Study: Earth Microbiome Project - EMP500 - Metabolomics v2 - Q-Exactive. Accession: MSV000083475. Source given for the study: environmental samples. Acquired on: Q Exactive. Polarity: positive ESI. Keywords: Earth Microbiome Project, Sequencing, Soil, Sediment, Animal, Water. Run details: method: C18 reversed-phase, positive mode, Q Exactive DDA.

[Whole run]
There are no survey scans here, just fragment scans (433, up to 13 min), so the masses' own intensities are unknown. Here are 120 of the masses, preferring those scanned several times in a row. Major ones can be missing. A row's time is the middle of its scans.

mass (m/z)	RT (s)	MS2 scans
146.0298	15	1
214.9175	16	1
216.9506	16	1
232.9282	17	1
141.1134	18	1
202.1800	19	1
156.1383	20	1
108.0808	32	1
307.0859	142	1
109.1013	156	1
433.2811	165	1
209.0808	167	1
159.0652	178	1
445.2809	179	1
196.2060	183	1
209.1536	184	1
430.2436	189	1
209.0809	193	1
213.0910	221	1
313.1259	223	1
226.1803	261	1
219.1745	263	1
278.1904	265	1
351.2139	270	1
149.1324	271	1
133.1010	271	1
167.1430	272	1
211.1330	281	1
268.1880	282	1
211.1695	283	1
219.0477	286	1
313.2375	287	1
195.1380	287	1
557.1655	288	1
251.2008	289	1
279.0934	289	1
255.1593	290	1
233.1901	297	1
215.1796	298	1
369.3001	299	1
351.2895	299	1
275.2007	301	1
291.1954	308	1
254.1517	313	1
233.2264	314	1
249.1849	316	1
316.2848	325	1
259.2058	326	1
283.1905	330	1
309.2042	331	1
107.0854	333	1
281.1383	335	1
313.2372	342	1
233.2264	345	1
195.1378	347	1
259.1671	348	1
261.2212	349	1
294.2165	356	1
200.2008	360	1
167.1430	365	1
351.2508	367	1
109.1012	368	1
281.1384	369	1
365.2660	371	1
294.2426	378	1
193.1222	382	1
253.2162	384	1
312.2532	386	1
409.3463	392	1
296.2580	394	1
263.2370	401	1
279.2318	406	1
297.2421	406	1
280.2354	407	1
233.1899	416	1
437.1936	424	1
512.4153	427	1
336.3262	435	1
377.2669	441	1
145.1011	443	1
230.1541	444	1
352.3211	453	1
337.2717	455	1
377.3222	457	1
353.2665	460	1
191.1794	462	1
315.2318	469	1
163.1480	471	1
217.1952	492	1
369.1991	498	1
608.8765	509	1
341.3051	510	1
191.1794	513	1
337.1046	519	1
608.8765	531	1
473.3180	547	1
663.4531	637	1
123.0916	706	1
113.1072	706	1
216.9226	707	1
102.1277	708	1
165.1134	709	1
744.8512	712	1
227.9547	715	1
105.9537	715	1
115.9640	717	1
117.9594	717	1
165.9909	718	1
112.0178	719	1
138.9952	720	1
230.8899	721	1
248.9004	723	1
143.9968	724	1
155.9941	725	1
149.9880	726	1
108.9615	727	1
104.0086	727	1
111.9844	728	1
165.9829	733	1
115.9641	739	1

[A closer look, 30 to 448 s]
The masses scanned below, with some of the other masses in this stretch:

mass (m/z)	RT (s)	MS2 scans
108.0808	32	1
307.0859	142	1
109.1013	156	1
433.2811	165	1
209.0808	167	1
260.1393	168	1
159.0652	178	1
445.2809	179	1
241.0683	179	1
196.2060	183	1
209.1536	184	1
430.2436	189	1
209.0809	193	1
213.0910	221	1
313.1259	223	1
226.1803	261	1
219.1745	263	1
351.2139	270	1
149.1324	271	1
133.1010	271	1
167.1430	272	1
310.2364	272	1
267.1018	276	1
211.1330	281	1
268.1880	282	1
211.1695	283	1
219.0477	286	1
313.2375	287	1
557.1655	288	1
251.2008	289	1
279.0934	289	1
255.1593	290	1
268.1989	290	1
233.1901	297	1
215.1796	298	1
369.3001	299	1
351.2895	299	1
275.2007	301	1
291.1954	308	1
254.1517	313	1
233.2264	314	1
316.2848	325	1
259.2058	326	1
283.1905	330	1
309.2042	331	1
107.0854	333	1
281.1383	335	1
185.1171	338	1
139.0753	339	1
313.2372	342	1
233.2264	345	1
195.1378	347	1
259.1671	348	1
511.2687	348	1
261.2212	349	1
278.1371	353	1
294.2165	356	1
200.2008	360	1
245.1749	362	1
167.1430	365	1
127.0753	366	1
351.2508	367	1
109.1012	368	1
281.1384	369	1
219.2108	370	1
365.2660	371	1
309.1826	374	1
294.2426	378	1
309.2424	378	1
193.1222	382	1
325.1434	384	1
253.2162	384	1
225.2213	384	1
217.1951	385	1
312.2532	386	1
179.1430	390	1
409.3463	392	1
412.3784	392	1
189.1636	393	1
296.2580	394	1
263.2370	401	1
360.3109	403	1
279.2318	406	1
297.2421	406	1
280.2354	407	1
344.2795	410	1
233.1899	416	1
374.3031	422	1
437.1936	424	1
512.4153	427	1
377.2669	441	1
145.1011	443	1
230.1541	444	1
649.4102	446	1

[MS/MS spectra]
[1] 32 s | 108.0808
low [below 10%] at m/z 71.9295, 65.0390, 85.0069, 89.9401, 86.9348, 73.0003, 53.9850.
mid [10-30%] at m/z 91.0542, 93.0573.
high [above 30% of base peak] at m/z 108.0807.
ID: The ion is C7H10N+. Class: Benzene and substituted derivatives.
Fragment ions: m/z 108.0807 precursor; m/z 93.0573 C6H7N+•; m/z 91.0542 C7H7+ (NH3 lost); m/z 65.0390 C5H5+ (C2H5N lost)

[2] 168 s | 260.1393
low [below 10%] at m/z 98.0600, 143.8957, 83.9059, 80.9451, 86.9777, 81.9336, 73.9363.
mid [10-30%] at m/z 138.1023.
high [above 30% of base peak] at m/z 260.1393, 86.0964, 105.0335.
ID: Best formula C14H17N3O2 as [M+H]+; not identified further.
Fragment ions: m/z 260.1393 precursor; m/z 138.1023 C7H12N3+; m/z 105.0335 C7H5O+; m/z 98.0600 C5H8NO+; m/z 86.0964 C5H12N+

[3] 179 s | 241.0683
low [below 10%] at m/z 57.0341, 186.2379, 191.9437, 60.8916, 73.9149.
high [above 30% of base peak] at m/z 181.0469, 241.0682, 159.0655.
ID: Best structure, with high confidence: triacetin, CC(=O)OCC(COC(C)=O)OC(C)=O (C9H14O6, [M+Na]+). Class: Glycerolipids.
Fragment ions: m/z 241.0682 precursor; m/z 181.0469 C7H10NaO4+ (C2H4O2 lost); m/z 159.0655 C7H11O4+ (C2H3NaO2 lost)
Chance of each structure for C9H14O6 [M+Na]+: triacetin, CC(=O)OCC(COC(C)=O)OC(C)=O: 93%; other: 7%

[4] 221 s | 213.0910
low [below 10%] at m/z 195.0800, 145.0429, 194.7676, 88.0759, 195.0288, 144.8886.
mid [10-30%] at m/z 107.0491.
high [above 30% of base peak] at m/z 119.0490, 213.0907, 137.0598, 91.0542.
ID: The ion is C14H13O2+.
Fragment ions: m/z 213.0907 precursor; m/z 195.0800 C14H11O+ (H2O lost); m/z 137.0598 C8H9O2+ (C6H4 lost); m/z 119.0490 C8H7O+ (C6H6O lost); m/z 107.0491 C7H7O+; m/z 91.0542 C7H7+

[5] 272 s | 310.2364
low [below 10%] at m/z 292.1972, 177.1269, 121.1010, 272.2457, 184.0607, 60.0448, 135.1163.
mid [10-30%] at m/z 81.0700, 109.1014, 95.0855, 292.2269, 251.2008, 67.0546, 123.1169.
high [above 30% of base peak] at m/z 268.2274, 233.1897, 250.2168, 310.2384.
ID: Neutral losses: H2O to 292.2269. By mass alone: 123.1169 C9H15+, 109.1014 C8H13+, 95.0855 C7H11+, 81.0700 C6H9+, 67.0546 C5H7+. No formula scored well. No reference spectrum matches.

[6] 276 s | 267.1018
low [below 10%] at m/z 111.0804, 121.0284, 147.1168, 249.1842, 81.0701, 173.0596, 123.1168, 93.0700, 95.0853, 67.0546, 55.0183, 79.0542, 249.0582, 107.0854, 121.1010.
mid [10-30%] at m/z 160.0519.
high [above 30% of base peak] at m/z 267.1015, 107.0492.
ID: The ion is C17H15O3+. Class: Benzopyrans.
Fragment ions: m/z 267.1015 precursor; m/z 173.0596 C11H9O2+ (C6H6O lost); m/z 160.0519 C10H8O2+•; m/z 121.0284 C7H5O2+; m/z 107.0492 C7H7O+; m/z 93.0700 C7H9+; m/z 81.0701 C6H9+

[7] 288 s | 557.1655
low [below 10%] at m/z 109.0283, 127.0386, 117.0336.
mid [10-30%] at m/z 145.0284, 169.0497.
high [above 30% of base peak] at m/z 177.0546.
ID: The ion is C28H29O12+. Class: Cinnamic acids and derivatives.
Fragment ions: m/z 177.0546 C10H9O3+; m/z 169.0497 C8H9O4+; m/z 145.0284 C9H5O2+; m/z 109.0283 C6H5O2+

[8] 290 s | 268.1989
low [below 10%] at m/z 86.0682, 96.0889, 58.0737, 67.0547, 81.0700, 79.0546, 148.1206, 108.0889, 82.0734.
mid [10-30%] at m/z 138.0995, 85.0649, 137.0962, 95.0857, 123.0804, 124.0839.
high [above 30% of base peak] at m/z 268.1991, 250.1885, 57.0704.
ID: The ion is C16H27O3+. The selected precursor is its M+1 isotope peak.

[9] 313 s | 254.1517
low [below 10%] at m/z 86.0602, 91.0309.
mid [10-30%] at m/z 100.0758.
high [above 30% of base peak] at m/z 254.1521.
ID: The ion is C15H21NNaO+. Class: Benzene and substituted derivatives. Another ion of the same compound would help confirm this.
Fragment ions: m/z 254.1521 precursor; m/z 100.0758 C5H10NO+; m/z 86.0602 C4H8NO+

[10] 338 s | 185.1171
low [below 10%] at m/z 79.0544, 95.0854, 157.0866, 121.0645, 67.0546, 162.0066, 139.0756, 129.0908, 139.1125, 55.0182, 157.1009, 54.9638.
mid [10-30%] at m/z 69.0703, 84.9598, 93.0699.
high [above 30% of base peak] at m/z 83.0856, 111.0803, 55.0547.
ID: Level 3: related to the [M+H-H2O]+ ion of Suberic acid, O=C(O)CCCCCCC(=O)O, with +C2H4 (+28.0313 Da). That gives C10H17O3+. Suggests C2H4 more (chain two carbons longer, or two methyls). Treat the relationship as a lead only.
Fragment ions: m/z 157.0866 C8H13O3+ (C2H4 lost); m/z 139.1125 C9H15O+ (CH2O2 lost); m/z 139.0756 C8H11O2+ (C2H6O lost); m/z 121.0645 C8H9O+; m/z 111.0803 C7H11O+ (C3H6O2 lost); m/z 95.0854 C7H11+ (C3H6O3 lost); m/z 93.0699 C7H9+ (C3H8O3 lost); m/z 83.0856 C6H11+; m/z 79.0544 C6H7+; m/z 69.0703 C5H9+; m/z 67.0546 C5H7+; m/z 55.0547 C4H7+; m/z 55.0182 C3H3O+

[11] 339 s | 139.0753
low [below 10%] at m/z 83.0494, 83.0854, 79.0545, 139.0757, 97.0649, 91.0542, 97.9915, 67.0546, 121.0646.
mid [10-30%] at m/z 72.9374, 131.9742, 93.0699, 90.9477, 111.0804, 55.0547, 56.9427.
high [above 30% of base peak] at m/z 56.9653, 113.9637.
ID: Ion formula probably C8H11O2+. Much of the strong signal is not assigned to this ion.

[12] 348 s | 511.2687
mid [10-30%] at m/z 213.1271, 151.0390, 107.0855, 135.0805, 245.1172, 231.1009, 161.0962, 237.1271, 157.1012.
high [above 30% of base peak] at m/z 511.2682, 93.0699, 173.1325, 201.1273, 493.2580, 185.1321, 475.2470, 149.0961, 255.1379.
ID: Ion formula probably C30H39O7+.
Fragment ions: m/z 511.2682 precursor; m/z 493.2580 C30H37O6+ (H2O lost); m/z 475.2470 C30H35O5+ (2 H2O lost); m/z 255.1379 C17H19O2+; m/z 245.1172 C15H17O3+; m/z 237.1271 C17H17O+; m/z 231.1009 C14H15O3+; m/z 213.1271 C15H17O+; m/z 201.1273 C14H17O+; m/z 185.1321 C14H17+; m/z 173.1325 C13H17+; m/z 161.0962 C11H13O+; m/z 157.1012 C12H13+; m/z 151.0390 C8H7O3+; m/z 149.0961 C10H13O+; m/z 135.0805 C9H11O+; m/z 107.0855 C8H11+; m/z 93.0699 C7H9+

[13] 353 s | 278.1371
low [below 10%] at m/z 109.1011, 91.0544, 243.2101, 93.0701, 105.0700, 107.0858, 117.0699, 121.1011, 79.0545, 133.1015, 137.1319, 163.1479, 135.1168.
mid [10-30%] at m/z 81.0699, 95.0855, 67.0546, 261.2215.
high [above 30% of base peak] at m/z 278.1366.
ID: Ion formula probably C18H17N2O+. The selected precursor is its M+1 isotope peak.

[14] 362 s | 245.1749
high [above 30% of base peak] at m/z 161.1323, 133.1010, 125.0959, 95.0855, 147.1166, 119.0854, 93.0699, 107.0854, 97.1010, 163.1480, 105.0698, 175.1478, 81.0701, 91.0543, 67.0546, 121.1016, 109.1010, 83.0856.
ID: Ion C13H25O4+, likely [M+H]+ of C13H24O4; structure open.
Fragment ions: m/z 163.1480 C12H19+; m/z 161.1323 C12H17+; m/z 147.1166 C11H15+; m/z 133.1010 C10H13+; m/z 125.0959 C8H13O+; m/z 121.1016 C9H13+; m/z 119.0854 C9H11+; m/z 109.1010 C8H13+; m/z 107.0854 C8H11+; m/z 105.0698 C8H9+; m/z 97.1010 C7H13+; m/z 95.0855 C7H11+; m/z 93.0699 C7H9+; m/z 91.0543 C7H7+; m/z 83.0856 C6H11+; m/z 81.0701 C6H9+; m/z 67.0546 C5H7+

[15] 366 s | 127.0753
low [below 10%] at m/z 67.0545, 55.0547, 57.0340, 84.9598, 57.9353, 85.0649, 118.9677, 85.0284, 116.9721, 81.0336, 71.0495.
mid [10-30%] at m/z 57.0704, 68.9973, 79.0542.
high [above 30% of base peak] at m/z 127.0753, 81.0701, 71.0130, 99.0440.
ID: The ion is C7H11O2+.
Fragment ions: m/z 127.0753 precursor; m/z 99.0440 C5H7O2+ (C2H4 lost); m/z 85.0649 C5H9O+ (C2H2O lost); m/z 85.0284 C4H5O2+ (C3H6 lost); m/z 81.0701 C6H9+ (CH2O2 lost); m/z 81.0336 C5H5O+ (C2H6O lost); m/z 79.0542 C6H7+ (CH4O2 lost); m/z 71.0495 C4H7O+ (C3H4O lost); m/z 71.0130 C3H3O2+ (C4H8 lost); m/z 68.9973 C3HO2+ (C4H10 lost); m/z 67.0545 C5H7+ (C2H4O2 lost); m/z 57.0704 C4H9+ (C3H2O2 lost); m/z 57.0340 C3H5O+ (C4H6O lost); m/z 55.0547 C4H7+ (C3H4O2 lost)

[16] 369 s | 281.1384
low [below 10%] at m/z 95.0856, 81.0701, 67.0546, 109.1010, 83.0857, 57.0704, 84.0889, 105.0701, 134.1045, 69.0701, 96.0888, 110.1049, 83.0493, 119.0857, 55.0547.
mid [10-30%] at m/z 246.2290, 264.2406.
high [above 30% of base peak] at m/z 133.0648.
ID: The ion is C15H21O5+.
Fragment ions: m/z 133.0648 C9H9O+; m/z 109.1010 C8H13+; m/z 95.0856 C7H11+; m/z 83.0857 C6H11+; m/z 81.0701 C6H9+; m/z 67.0546 C5H7+; m/z 57.0704 C4H9+

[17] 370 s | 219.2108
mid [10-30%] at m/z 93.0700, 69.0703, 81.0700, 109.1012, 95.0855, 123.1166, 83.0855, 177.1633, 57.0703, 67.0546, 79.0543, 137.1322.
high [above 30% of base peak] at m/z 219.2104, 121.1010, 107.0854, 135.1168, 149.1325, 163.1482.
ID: The ion is C16H27+.
Fragment ions: m/z 219.2104 precursor; m/z 177.1633 C13H21+ (C3H6 lost); m/z 163.1482 C12H19+ (C4H8 lost); m/z 149.1325 C11H17+ (C5H10 lost); m/z 137.1322 C10H17+ (C6H10 lost); m/z 135.1168 C10H15+ (C6H12 lost); m/z 123.1166 C9H15+ (C7H12 lost); m/z 121.1010 C9H13+ (C7H14 lost); m/z 109.1012 C8H13+; m/z 107.0854 C8H11+; m/z 95.0855 C7H11+; m/z 93.0700 C7H9+; m/z 83.0855 C6H11+; m/z 81.0700 C6H9+; m/z 79.0543 C6H7+; m/z 69.0703 C5H9+; m/z 67.0546 C5H7+; m/z 57.0703 C4H9+

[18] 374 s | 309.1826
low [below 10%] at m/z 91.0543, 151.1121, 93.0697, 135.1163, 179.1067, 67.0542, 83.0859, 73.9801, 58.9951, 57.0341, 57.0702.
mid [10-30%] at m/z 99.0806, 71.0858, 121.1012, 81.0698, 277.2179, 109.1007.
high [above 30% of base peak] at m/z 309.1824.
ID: The ion is C19H26NaO2+. Another ion of the same compound would help confirm this.
Fragment ions: m/z 309.1824 precursor; m/z 179.1067 C11H15O2+; m/z 151.1121 C10H15O+; m/z 135.1163 C10H15+; m/z 121.1012 C9H13+; m/z 109.1007 C8H13+; m/z 99.0806 C6H11O+; m/z 93.0697 C7H9+; m/z 91.0543 C7H7+; m/z 83.0859 C6H11+; m/z 81.0698 C6H9+; m/z 71.0858 C5H11+; m/z 67.0542 C5H7+; m/z 57.0702 C4H9+; m/z 57.0341 C3H5O+

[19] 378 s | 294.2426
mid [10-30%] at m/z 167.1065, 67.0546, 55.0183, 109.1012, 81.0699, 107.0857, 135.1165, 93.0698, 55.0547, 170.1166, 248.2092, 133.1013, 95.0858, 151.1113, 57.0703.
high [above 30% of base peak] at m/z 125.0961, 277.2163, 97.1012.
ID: The ion is C18H32NO2+.
Fragment ions: m/z 277.2163 C18H29O2+ (NH3 lost); m/z 170.1166 C9H16NO2+; m/z 167.1065 C10H15O2+; m/z 151.1113 C10H15O+; m/z 135.1165 C10H15+; m/z 133.1013 C10H13+; m/z 125.0961 C8H13O+; m/z 109.1012 C8H13+; m/z 107.0857 C8H11+; m/z 97.1012 C7H13+; m/z 95.0858 C7H11+; m/z 93.0698 C7H9+; m/z 81.0699 C6H9+; m/z 67.0546 C5H7+; m/z 57.0703 C4H9+; m/z 55.0547 C4H7+; m/z 55.0183 C3H3O+

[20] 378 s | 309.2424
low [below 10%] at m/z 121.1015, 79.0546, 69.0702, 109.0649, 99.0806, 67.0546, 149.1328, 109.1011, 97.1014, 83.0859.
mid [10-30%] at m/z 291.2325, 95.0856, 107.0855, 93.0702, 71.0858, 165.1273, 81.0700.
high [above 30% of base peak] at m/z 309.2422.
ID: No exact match. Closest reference: FA 18:2;O3 ([M+H-2H2O]+ 293.2111), shifted by +16.0313 (+CH4). That gives C19H33O3+. The formula is firmer than the structure.
Fragment ions: m/z 309.2422 precursor; m/z 291.2325 C19H31O2+ (H2O lost); m/z 165.1273 C11H17O+; m/z 149.1328 C11H17+; m/z 121.1015 C9H13+; m/z 109.1011 C8H13+; m/z 109.0649 C7H9O+; m/z 107.0855 C8H11+; m/z 97.1014 C7H13+; m/z 95.0856 C7H11+; m/z 93.0702 C7H9+; m/z 83.0859 C6H11+; m/z 81.0700 C6H9+; m/z 79.0546 C6H7+; m/z 71.0858 C5H11+; m/z 69.0702 C5H9+; m/z 67.0546 C5H7+

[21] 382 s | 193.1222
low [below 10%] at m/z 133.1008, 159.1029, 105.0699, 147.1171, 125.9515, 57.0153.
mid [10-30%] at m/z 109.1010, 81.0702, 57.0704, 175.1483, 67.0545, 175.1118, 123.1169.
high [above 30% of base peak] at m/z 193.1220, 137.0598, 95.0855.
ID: The ion is C12H17O2+. Possibly formed in the source.
Fragment ions: m/z 193.1220 precursor; m/z 175.1118 C12H15O+ (H2O lost); m/z 147.1171 C11H15+ (CH2O2 lost); m/z 137.0598 C8H9O2+ (C4H8 lost); m/z 133.1008 C10H13+ (C2H4O2 lost); m/z 123.1169 C9H15+ (C3H2O2 lost); m/z 109.1010 C8H13+ (C4H4O2 lost); m/z 105.0699 C8H9+ (C4H8O2 lost); m/z 95.0855 C7H11+ (C5H6O2 lost); m/z 81.0702 C6H9+; m/z 67.0545 C5H7+; m/z 57.0704 C4H9+

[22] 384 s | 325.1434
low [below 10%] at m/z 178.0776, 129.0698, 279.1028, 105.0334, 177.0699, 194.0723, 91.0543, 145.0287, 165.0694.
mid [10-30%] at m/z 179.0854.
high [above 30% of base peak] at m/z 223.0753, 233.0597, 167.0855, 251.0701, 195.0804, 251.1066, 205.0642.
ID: Ion C20H21O4+, likely [M+H]+ of C20H20O4; structure open.
Fragment ions: m/z 251.1066 C17H15O2+ (C3H6O2 lost); m/z 251.0701 C16H11O3+ (C4H10O lost); m/z 223.0753 C15H11O2+; m/z 205.0642 C15H9O+; m/z 195.0804 C14H11O+; m/z 179.0854 C14H11+; m/z 167.0855 C13H11+; m/z 129.0698 C10H9+; m/z 105.0334 C7H5O+
Chance of each structure for C20H20O4 [M+H]+: diethyl (E)-2,3-diphenylbut-2-enedioate, CCOC(=O)C(=C(C(=O)OCC)c1ccccc1)c1ccccc1: 34%; other: 66%

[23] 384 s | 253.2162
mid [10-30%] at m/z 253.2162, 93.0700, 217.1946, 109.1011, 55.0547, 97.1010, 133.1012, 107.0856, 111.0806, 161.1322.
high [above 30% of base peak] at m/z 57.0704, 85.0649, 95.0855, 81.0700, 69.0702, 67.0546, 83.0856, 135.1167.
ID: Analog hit: FA 18:1 | [M+H]+ | delta -30.0470 | -C2H6. So [M+H]+ of C16H28O2. The link is tentative.
Fragment ions: m/z 253.2162 precursor; m/z 217.1946 C16H25+ (2 H2O lost); m/z 135.1167 C10H15+; m/z 133.1012 C10H13+; m/z 111.0806 C7H11O+; m/z 109.1011 C8H13+; m/z 107.0856 C8H11+; m/z 97.1010 C7H13+; m/z 95.0855 C7H11+; m/z 93.0700 C7H9+; m/z 85.0649 C5H9O+; m/z 83.0856 C6H11+; m/z 81.0700 C6H9+; m/z 69.0702 C5H9+; m/z 67.0546 C5H7+; m/z 57.0704 C4H9+; m/z 55.0547 C4H7+

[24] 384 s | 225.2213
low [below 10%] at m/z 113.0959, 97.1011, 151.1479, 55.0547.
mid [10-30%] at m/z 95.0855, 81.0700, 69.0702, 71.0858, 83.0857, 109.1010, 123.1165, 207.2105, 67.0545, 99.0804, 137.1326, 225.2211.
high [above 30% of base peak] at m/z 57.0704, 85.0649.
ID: The ion is C15H29O+.
Fragment ions: m/z 225.2211 precursor; m/z 207.2105 C15H27+ (H2O lost); m/z 151.1479 C11H19+ (C4H10O lost); m/z 137.1326 C10H17+ (C5H12O lost); m/z 123.1165 C9H15+; m/z 113.0959 C7H13O+; m/z 109.1010 C8H13+; m/z 99.0804 C6H11O+; m/z 97.1011 C7H13+; m/z 95.0855 C7H11+; m/z 85.0649 C5H9O+; m/z 83.0857 C6H11+; m/z 81.0700 C6H9+; m/z 71.0858 C5H11+; m/z 69.0702 C5H9+; m/z 67.0545 C5H7+; m/z 57.0704 C4H9+; m/z 55.0547 C4H7+

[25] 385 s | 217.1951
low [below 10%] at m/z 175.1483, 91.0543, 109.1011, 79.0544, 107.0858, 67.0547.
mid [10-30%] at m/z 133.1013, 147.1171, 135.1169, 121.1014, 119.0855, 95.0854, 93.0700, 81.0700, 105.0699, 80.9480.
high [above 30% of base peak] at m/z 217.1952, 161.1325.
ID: Comes out with scan 23, and the two masses fit one molecule, C16H28O2, as [M+H]+ there and [M+H-2H2O]+ here. So this ion is probably C16H25+.
Fragment ions: m/z 217.1952 precursor; m/z 175.1483 C13H19+ (C3H6 lost); m/z 161.1325 C12H17+ (C4H8 lost); m/z 147.1171 C11H15+ (C5H10 lost); m/z 135.1169 C10H15+ (C6H10 lost); m/z 133.1013 C10H13+ (C6H12 lost); m/z 121.1014 C9H13+ (C7H12 lost); m/z 119.0855 C9H11+ (C7H14 lost); m/z 109.1011 C8H13+; m/z 107.0858 C8H11+; m/z 105.0699 C8H9+; m/z 95.0854 C7H11+; m/z 93.0700 C7H9+; m/z 91.0543 C7H7+; m/z 81.0700 C6H9+; m/z 79.0544 C6H7+; m/z 67.0547 C5H7+

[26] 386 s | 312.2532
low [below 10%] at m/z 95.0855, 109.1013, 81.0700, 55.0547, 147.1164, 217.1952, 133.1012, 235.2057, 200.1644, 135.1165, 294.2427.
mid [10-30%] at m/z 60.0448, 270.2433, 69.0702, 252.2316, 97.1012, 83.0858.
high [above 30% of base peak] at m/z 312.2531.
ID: The ion is C18H34NO3+.
Fragment ions: m/z 312.2531 precursor; m/z 294.2427 C18H32NO2+ (H2O lost); m/z 270.2433 C16H32NO2+ (C2H2O lost); m/z 252.2316 C16H30NO+ (C2H4O2 lost); m/z 235.2057 C16H27O+ (C2H7NO2 lost); m/z 217.1952 C16H25+; m/z 200.1644 C11H22NO2+; m/z 147.1164 C11H15+; m/z 135.1165 C10H15+; m/z 133.1012 C10H13+; m/z 109.1013 C8H13+; m/z 97.1012 C7H13+; m/z 95.0855 C7H11+; m/z 83.0858 C6H11+; m/z 81.0700 C6H9+; m/z 69.0702 C5H9+; m/z 60.0448 C2H6NO+; m/z 55.0547 C4H7+

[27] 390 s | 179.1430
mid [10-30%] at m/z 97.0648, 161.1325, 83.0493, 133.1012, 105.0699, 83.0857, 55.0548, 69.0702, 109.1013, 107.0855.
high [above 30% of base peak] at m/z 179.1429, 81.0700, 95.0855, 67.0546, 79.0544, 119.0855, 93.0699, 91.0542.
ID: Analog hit: FA 18:2 | [M+H-H2O]+ | delta -84.0939 | -C6H12. Ion formula C12H19O+. The link is tentative.
Fragment ions: m/z 179.1429 precursor; m/z 161.1325 C12H17+ (H2O lost); m/z 133.1012 C10H13+ (C2H6O lost); m/z 119.0855 C9H11+ (C3H8O lost); m/z 109.1013 C8H13+ (C4H6O lost); m/z 107.0855 C8H11+ (C4H8O lost); m/z 105.0699 C8H9+ (C4H10O lost); m/z 97.0648 C6H9O+ (C6H10 lost); m/z 95.0855 C7H11+ (C5H8O lost); m/z 93.0699 C7H9+ (C5H10O lost); m/z 91.0542 C7H7+ (C5H12O lost); m/z 83.0857 C6H11+ (C6H8O lost); m/z 83.0493 C5H7O+ (C7H12 lost); m/z 81.0700 C6H9+ (C6H10O lost); m/z 79.0544 C6H7+; m/z 69.0702 C5H9+; m/z 67.0546 C5H7+; m/z 55.0548 C4H7+

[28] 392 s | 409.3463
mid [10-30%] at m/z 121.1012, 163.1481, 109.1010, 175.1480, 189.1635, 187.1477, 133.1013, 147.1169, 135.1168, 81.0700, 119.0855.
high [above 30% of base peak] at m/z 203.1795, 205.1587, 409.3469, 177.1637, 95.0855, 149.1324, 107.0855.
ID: The ion is C29H45O+. Class: Prenol lipids.
Fragment ions: m/z 409.3469 precursor; m/z 205.1587 C14H21O+; m/z 203.1795 C15H23+; m/z 189.1635 C14H21+; m/z 187.1477 C14H19+; m/z 177.1637 C13H21+; m/z 175.1480 C13H19+; m/z 163.1481 C12H19+; m/z 149.1324 C11H17+; m/z 147.1169 C11H15+; m/z 135.1168 C10H15+; m/z 133.1013 C10H13+; m/z 121.1012 C9H13+; m/z 119.0855 C9H11+; m/z 109.1010 C8H13+; m/z 107.0855 C8H11+; m/z 95.0855 C7H11+; m/z 81.0700 C6H9+
Chance of each structure for C29H44O [M+H]+: 24-Norursa-3,12-dien-11-one, CC1=CCCC2(C)C1CCC1(C)C2C(=O)C=C2C3C(C)C(C)CCC3(C)CCC21C: 8%; CC1(C)CCC2=C(C1)C1=CCC3C4(C)CCC(=O)C(C)(C)C4CCC3(C)C1(C)CC2 (in silico): 3%; other: 89%

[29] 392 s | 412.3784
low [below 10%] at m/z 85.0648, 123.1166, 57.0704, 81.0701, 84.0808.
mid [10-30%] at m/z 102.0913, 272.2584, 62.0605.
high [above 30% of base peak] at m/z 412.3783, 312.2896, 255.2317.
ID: Ion C25H50NO3+, likely [M+H]+ of C25H49NO3; structure open. Class: Fatty Acyls.
Fragment ions: m/z 412.3783 precursor; m/z 312.2896 C19H38NO2+; m/z 272.2584 C16H34NO2+; m/z 255.2317 C16H31O2+; m/z 123.1166 C9H15+; m/z 102.0913 C5H12NO+; m/z 85.0648 C5H9O+; m/z 84.0808 C5H10N+; m/z 81.0701 C6H9+; m/z 62.0605 C2H8NO+; m/z 57.0704 C4H9+
Chance of each structure for C25H49NO3 [M+H]+: CCCCCCCCCCCCCC(=O)OCCN1C(C)(C)CC(O)CC1(C)C (in silico): 18%; other: 82%

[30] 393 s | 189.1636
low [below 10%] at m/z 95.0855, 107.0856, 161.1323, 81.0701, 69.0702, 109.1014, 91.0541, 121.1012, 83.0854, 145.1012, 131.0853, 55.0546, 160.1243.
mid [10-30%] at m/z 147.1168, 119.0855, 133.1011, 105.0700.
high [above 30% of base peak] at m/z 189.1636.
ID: The ion is C14H21+.
Fragment ions: m/z 189.1636 precursor; m/z 161.1323 C12H17+ (C2H4 lost); m/z 147.1168 C11H15+ (C3H6 lost); m/z 145.1012 C11H13+ (C3H8 lost); m/z 133.1011 C10H13+ (C4H8 lost); m/z 131.0853 C10H11+ (C4H10 lost); m/z 121.1012 C9H13+ (C5H8 lost); m/z 119.0855 C9H11+ (C5H10 lost); m/z 109.1014 C8H13+ (C6H8 lost); m/z 107.0856 C8H11+ (C6H10 lost); m/z 105.0700 C8H9+ (C6H12 lost); m/z 95.0855 C7H11+ (C7H10 lost); m/z 91.0541 C7H7+ (C7H14 lost); m/z 83.0854 C6H11+; m/z 81.0701 C6H9+; m/z 69.0702 C5H9+; m/z 55.0546 C4H7+

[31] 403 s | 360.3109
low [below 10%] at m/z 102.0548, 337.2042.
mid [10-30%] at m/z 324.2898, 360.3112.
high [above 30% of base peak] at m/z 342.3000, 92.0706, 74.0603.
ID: Ion C20H42NO4+, likely [M+H]+ of C20H41NO4; structure open.
Fragment ions: m/z 360.3112 precursor; m/z 342.3000 C20H40NO3+ (H2O lost); m/z 324.2898 C20H38NO2+ (2 H2O lost); m/z 102.0548 C4H8NO2+; m/z 92.0706 C3H10NO2+; m/z 74.0603 C3H8NO+

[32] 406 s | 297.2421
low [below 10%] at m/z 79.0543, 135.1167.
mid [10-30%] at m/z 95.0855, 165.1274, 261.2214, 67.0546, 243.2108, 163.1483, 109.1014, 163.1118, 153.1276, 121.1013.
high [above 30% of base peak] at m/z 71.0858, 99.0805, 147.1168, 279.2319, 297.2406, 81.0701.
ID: The ion is C18H33O3+.
Fragment ions: m/z 297.2406 precursor; m/z 279.2319 C18H31O2+ (H2O lost); m/z 261.2214 C18H29O+ (2 H2O lost); m/z 243.2108 C18H27+ (3 H2O lost); m/z 165.1274 C11H17O+; m/z 163.1483 C12H19+; m/z 163.1118 C11H15O+; m/z 153.1276 C10H17O+; m/z 147.1168 C11H15+; m/z 135.1167 C10H15+; m/z 121.1013 C9H13+; m/z 109.1014 C8H13+; m/z 99.0805 C6H11O+; m/z 95.0855 C7H11+; m/z 81.0701 C6H9+; m/z 79.0543 C6H7+; m/z 71.0858 C5H11+; m/z 67.0546 C5H7+

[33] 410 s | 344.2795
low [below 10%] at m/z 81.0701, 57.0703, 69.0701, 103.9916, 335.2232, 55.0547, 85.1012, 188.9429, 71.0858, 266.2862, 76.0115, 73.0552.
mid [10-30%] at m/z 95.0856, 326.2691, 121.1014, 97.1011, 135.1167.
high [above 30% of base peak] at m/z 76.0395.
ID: The ion is C19H38NO4+. Class: Carboxylic acids and derivatives.
Fragment ions: m/z 326.2691 C19H36NO3+ (H2O lost); m/z 135.1167 C10H15+; m/z 121.1014 C9H13+; m/z 97.1011 C7H13+; m/z 95.0856 C7H11+; m/z 85.1012 C6H13+; m/z 81.0701 C6H9+; m/z 76.0395 C2H6NO2+; m/z 71.0858 C5H11+; m/z 69.0701 C5H9+; m/z 57.0703 C4H9+; m/z 55.0547 C4H7+

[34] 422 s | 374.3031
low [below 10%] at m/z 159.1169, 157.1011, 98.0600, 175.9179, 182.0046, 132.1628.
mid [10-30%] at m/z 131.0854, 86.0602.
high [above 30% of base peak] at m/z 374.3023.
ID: The ion is C22H41NNaO2+. Another ion of the same compound would help confirm this.
Fragment ions: m/z 374.3023 precursor; m/z 159.1169 C12H15+; m/z 157.1011 C12H13+; m/z 131.0854 C10H11+; m/z 98.0600 C5H8NO+; m/z 86.0602 C4H8NO+

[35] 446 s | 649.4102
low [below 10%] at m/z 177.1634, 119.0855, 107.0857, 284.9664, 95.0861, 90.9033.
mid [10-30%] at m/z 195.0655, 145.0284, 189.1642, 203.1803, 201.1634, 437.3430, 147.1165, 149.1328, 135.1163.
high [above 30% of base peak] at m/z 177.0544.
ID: Tentatively COc1cc(C=CC(=O)OC2C(O)CC3(C)C(CCC4(C)C3CC=C3C5C(C)C(C)CCC5(C(=O)O)CCC34C)C2(C)C)ccc1O or a related isomer (C40H56O7, [M+H]+). Class: Prenol lipids.
Fragment ions: m/z 203.1803 C15H23+; m/z 201.1634 C15H21+; m/z 195.0655 C10H11O4+; m/z 189.1642 C14H21+; m/z 177.1634 C13H21+; m/z 177.0544 C10H9O3+; m/z 149.1328 C11H17+; m/z 147.1165 C11H15+; m/z 145.0284 C9H5O2+; m/z 135.1163 C10H15+; m/z 119.0855 C9H11+; m/z 107.0857 C8H11+; m/z 95.0861 C7H11+
Chance of each structure for C40H56O7 [M+H]+: COc1cc(C=CC(=O)OC2C(O)CC3(C)C(CCC4(C)C3CC=C3C5C(C)C(C)CCC5(C(=O)O)CCC34C)C2(C)C)ccc1O: 5%; COc1cc(C=CC(=O)OCC23CCC4(C(=O)O)CCC(C)C(C)C4C2=CCC2C4(C)CCC(O)C(C)(C)C4CCC23C)ccc1O: 5%; Eucalyptolic acid, COc1cc(C=CC(=O)OC2C(O)CC3(C)C(CCC4(C)C3CC=C3C5CC(C)(C)CCC5(C(=O)O)CCC34C)C2(C)C)ccc1O: 4%; COc1cc(C=CC(=O)OCC23CCC4(C(=O)O)CCC(C)(C)CC4C2=CCC2C4(C)CCC(O)C(C)(C)C4CCC23C)ccc1O: 4%; other: 82%

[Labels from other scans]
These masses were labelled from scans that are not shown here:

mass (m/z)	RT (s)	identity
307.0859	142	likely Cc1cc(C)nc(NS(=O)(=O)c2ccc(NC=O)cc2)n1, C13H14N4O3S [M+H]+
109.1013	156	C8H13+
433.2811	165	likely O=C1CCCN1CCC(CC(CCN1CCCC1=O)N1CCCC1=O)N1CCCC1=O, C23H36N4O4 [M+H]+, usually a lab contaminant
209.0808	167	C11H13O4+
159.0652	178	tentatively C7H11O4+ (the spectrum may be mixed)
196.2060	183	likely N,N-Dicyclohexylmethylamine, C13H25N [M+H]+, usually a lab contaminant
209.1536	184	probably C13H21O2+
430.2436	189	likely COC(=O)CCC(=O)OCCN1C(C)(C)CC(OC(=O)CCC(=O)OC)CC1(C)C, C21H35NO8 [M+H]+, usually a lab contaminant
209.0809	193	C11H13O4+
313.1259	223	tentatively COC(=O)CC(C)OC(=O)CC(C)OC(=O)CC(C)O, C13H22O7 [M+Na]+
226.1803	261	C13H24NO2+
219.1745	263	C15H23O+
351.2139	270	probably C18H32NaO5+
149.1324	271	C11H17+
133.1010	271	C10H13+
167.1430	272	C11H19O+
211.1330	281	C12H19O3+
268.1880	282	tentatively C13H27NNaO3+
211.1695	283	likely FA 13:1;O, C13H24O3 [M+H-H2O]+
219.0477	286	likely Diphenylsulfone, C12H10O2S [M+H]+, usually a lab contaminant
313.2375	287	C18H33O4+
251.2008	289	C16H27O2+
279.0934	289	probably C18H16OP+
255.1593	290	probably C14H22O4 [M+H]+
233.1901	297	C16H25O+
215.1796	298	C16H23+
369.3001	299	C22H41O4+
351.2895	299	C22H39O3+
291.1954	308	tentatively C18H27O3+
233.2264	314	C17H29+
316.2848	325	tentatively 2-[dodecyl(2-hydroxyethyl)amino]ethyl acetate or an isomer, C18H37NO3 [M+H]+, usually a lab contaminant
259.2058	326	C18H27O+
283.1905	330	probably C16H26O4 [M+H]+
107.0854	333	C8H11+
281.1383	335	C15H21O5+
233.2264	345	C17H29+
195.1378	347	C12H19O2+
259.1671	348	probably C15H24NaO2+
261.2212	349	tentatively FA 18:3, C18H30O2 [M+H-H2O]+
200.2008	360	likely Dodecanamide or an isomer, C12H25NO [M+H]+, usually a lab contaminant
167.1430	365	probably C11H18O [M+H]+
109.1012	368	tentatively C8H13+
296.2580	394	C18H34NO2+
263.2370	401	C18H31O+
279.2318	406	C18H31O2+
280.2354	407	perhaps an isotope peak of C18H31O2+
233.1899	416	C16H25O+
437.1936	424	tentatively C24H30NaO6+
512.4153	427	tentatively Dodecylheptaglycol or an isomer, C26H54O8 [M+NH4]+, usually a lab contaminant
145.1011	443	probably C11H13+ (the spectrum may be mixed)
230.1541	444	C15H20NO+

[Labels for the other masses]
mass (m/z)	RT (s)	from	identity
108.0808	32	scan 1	C7H10N+
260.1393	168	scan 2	probably C14H17N3O2 [M+H]+
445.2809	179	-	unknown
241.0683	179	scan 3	triacetin, C9H14O6 [M+Na]+
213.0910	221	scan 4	C14H13O2+
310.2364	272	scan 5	unknown
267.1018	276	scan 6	C17H15O3+
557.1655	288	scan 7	C28H29O12+
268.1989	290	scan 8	perhaps an isotope peak of C16H27O3+
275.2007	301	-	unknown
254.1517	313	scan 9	probably C15H21NNaO+
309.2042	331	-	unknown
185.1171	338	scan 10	C10H17O3+
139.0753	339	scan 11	tentatively C8H11O2+ (the spectrum may be mixed)
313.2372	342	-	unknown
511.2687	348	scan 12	tentatively C30H39O7+
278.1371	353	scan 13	perhaps an isotope peak of C18H17N2O+
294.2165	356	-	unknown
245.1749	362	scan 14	probably C13H24O4 [M+H]+
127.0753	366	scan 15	C7H11O2+
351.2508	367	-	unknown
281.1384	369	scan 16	C15H21O5+
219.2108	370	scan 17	C16H27+
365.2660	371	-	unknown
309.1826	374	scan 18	probably C19H26NaO2+
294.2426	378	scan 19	C18H32NO2+
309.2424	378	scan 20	C19H33O3+
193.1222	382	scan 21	C12H17O2+
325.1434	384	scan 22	probably C20H20O4 [M+H]+
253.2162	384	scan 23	probably C16H28O2 [M+H]+
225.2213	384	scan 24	C15H29O+
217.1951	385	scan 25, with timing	probably [M+H-2H2O]+ of the molecule that gives 253.2162 (C16H28O2)
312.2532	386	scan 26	C18H34NO3+
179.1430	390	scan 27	C12H19O+
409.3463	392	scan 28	C29H45O+
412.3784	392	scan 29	probably C25H49NO3 [M+H]+
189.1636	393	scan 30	C14H21+
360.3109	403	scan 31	probably C20H41NO4 [M+H]+
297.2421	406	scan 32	C18H33O3+
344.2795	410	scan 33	C19H38NO4+
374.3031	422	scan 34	probably C22H41NNaO2+
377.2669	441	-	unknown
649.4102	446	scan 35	tentatively COc1cc(C=CC(=O)OC2C(O)CC3(C)C(CCC4(C)C3CC=C3C5C(C)C(C)CCC5(C(=O)O)CCC34C)C2(C)C)ccc1O or an isomer, C40H56O7 [M+H]+

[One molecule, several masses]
- At 384 s, 2 masses probably come from one molecule, C16H28O2: 253.2162 [M+H]+ and 217.1951 [M+H-2H2O]+.